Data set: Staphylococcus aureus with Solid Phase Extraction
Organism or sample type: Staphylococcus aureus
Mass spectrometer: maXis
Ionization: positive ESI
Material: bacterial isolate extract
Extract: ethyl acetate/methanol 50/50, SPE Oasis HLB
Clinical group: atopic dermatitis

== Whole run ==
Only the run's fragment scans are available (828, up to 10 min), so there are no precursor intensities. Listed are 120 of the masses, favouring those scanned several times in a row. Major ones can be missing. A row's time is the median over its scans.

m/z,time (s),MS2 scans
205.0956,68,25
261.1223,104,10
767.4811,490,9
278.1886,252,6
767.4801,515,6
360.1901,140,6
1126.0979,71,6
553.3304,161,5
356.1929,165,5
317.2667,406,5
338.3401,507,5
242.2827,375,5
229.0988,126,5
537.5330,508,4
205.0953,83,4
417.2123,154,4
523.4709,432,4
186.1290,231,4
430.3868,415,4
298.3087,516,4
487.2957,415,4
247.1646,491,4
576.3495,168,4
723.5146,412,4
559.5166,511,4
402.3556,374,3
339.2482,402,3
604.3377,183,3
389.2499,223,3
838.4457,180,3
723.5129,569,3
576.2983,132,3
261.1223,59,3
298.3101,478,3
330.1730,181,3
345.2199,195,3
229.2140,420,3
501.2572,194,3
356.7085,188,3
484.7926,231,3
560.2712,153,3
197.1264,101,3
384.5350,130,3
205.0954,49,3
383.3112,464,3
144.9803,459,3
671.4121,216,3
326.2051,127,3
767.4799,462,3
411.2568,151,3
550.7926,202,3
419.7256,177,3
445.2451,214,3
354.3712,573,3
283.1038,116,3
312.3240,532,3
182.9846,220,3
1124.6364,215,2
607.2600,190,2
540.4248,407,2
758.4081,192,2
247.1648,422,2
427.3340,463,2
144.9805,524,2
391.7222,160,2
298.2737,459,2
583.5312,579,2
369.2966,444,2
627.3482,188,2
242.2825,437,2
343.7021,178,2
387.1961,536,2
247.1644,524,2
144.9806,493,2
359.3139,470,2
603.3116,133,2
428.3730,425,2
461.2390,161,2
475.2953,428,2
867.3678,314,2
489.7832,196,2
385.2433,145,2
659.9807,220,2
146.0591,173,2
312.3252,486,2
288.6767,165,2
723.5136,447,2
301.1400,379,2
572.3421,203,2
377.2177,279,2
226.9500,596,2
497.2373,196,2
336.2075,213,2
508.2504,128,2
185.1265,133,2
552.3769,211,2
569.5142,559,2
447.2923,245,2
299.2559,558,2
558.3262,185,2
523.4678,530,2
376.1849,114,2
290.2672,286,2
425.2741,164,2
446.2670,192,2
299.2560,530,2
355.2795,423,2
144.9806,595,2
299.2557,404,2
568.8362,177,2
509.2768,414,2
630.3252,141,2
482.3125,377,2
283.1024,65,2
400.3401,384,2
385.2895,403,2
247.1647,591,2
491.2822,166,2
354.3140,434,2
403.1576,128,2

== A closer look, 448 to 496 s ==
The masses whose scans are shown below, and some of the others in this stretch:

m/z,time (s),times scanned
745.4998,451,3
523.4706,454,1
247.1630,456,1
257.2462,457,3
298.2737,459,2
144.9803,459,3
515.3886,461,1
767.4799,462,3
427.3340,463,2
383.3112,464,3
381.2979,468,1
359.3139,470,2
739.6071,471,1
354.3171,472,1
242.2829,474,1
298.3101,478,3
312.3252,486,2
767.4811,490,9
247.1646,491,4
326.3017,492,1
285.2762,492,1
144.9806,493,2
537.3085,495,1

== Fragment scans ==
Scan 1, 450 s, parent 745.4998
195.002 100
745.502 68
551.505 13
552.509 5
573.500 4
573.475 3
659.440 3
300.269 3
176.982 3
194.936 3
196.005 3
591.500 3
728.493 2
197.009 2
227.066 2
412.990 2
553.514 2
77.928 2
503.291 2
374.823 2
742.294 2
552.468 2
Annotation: C38H75NaO10P+; most likely C38H75O10P as [M+Na]+. No structure assigned. Estimated probability 0.89. Class: Glycerophospholipids.
Annotated peaks: 195.002 C3H9NaO6P+ | 745.502 precursor

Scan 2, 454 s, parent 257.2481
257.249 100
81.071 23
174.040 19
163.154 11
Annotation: Best ion formula, uncertain: C16H33O2+. This scan alone may not settle the call.

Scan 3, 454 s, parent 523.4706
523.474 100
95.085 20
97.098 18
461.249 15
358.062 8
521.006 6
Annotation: Best ion formula, uncertain: C33H63O4+.

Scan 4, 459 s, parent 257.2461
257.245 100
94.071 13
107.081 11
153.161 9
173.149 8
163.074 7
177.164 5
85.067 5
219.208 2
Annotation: Composition C16H33O2+; not identified further. This scan alone may not settle the call.

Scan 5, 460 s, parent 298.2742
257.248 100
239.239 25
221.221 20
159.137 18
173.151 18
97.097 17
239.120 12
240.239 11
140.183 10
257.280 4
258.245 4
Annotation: Composition C18H36NO2+; not identified further. This scan alone may not settle the call. Estimated probability 0.92.
Annotated peaks: 159.137 C9H19O2+ | 173.151 C10H21O2+ | 257.248 C16H33O2+ (C2H3N lost)

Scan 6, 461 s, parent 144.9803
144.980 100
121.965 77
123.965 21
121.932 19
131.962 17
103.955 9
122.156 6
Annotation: Reads as iron adduct ion (FeC3H7NO2+). This scan alone may not settle the call. Estimated probability 0.92.

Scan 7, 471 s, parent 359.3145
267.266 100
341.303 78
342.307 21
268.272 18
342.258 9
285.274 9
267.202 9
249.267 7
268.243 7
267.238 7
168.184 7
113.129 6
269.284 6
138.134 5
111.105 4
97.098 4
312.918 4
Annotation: A weak lead: MG 18:0, C21H42O4, [M+H]+. This scan alone may not settle the call. Estimated probability 0.60.
Annotated peaks: 267.266 C18H35O+ (C3H8O3 lost) | 269.284 C18H37O+ (C3H6O3 lost) | 341.303 C21H41O3+ (H2O lost)

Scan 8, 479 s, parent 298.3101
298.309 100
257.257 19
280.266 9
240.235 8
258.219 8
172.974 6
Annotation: Best ion formula, uncertain: C19H40NO+.

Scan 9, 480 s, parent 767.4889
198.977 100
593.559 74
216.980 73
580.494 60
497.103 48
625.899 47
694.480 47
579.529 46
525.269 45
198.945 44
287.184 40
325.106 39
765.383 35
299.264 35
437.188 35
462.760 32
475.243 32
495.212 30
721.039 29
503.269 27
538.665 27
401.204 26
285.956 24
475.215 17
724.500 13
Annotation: Best ion formula, uncertain: C40H73NaO10P+. This scan alone may not settle the call.

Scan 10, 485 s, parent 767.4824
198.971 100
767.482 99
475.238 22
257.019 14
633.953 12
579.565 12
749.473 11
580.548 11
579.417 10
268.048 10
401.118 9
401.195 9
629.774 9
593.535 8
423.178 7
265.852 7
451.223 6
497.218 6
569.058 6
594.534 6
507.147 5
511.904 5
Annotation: Best ion formula, uncertain: C40H73NaO10P+. This scan alone may not settle the call.

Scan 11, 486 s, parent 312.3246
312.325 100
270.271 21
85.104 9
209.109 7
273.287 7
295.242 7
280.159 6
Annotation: Composition C20H42NO+; not identified further. This scan alone may not settle the call.

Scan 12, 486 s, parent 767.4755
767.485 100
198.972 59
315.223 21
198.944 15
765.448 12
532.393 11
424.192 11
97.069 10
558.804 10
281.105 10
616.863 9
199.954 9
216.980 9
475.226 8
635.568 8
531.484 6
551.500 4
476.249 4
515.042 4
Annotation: Best ion formula, uncertain: C40H73NaO10P+. This scan alone may not settle the call.

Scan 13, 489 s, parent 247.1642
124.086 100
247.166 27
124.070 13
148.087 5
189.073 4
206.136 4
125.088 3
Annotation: Best ion formula, uncertain: C12H19N6+. Estimated probability 0.74.
Annotated peaks: 124.086 C6H10N3+ | 148.087 C8H10N3+ (C4H9N3 lost) | 247.166 precursor

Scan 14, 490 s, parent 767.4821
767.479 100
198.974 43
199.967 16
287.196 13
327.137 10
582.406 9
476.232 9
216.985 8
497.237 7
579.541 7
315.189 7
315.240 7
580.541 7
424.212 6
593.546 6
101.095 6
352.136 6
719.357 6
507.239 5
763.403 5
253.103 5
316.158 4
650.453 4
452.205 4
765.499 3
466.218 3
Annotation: Best ion formula, uncertain: C40H73NaO10P+. This scan alone may not settle the call. Estimated probability 0.68.
Annotated peaks: 101.095 C6H13O+ | 216.985 C5H7NaO6P+ | 287.196 C17H28NaO2+ | 507.239 C23H40O10P+ | 593.546 C38H73O4+ | 767.479 precursor

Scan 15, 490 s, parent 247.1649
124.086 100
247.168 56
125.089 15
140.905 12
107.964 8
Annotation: Best ion formula, uncertain: C12H19N6+. This scan alone may not settle the call. Estimated probability 0.83.
Annotated peaks: 124.086 C6H10N3+ | 247.168 precursor

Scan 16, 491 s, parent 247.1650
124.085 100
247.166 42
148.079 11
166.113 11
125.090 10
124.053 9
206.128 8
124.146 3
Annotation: Best ion formula, uncertain: C12H19N6+. This scan alone may not settle the call. Much of the strong signal is not assigned to this ion.

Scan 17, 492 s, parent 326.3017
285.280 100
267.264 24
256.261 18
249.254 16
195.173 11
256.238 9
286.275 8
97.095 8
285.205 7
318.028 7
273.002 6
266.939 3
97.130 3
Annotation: Composition C20H40NO2+; not identified further. This scan alone may not settle the call. Estimated probability 0.93.
Annotated peaks: 195.173 C13H23O+ | 249.254 C18H33+ (C2H7NO2 lost) | 256.261 C16H34NO+ (C4H6O lost) | 267.264 C18H35O+ (C2H5NO lost) | 285.280 C18H37O2+ (C2H3N lost) | 286.275 C17H36NO2+ (C3H4 lost)

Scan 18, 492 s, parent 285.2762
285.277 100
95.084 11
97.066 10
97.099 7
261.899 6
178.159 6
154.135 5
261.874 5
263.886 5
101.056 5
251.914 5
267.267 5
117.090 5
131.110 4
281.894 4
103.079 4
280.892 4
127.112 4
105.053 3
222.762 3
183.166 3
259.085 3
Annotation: Best ion formula, uncertain: C18H37O2+.

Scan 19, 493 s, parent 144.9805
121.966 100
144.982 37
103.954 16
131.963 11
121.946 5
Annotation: Likely inorganic or metal-containing ion. Estimated probability 0.80.

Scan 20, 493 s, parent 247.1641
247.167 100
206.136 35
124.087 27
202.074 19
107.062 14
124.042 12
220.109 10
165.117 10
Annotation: Best ion formula, uncertain: C11H23N2O4+.

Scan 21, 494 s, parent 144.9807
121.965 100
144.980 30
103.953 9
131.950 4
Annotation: Best ion formula, uncertain: C2H7ClO3P+. This scan alone may not settle the call. Much of the strong signal is not assigned to this ion.

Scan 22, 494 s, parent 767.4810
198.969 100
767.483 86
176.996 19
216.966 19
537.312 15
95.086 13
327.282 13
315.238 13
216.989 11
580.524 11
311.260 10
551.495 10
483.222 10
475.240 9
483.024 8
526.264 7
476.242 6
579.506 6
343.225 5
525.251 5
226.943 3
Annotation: Best ion formula, uncertain: C40H73NaO10P+. This scan alone may not settle the call. Estimated probability 0.74.
Annotated peaks: 95.086 C7H11+ | 311.260 C19H35O3+ | 767.483 precursor

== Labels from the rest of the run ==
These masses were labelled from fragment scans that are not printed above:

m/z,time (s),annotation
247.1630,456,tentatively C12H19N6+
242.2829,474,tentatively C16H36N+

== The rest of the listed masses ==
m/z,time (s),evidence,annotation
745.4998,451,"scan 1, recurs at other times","probably C38H75O10P [M+Na]+ (perhaps background, or a peak's tail)"
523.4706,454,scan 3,tentatively C33H63O4+
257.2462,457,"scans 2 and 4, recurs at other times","tentatively C16H33O2+ (perhaps background, or a peak's tail)"
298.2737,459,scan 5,probably C18H36NO2+
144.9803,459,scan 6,probably an iron adduct ion
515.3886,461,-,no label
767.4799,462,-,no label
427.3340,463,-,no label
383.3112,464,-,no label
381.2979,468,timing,probably [M+Na]+ of the molecule that gives 359.3139 (tentatively MG 18:0)
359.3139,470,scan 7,"tentatively MG 18:0, C21H42O4 [M+H]+"
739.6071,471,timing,probably [2M+Na]+ of the molecule that gives 359.3139 (tentatively MG 18:0)
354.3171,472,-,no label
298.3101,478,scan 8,tentatively C19H40NO+
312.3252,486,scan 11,probably C20H42NO+
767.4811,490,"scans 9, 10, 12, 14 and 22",tentatively C40H73NaO10P+
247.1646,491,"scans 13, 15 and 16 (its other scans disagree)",tentatively C12H19N6+
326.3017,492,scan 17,probably C20H40NO2+
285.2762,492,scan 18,tentatively C18H37O2+
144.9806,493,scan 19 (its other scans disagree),probably an inorganic or metal-containing ion
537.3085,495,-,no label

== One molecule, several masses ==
- At 470 s, 3 masses probably come from one molecule, tentatively MG 18:0 (C21H42O4): 359.3139 [M+H]+, 381.2979 [M+Na]+ and 739.6071 [2M+Na]+.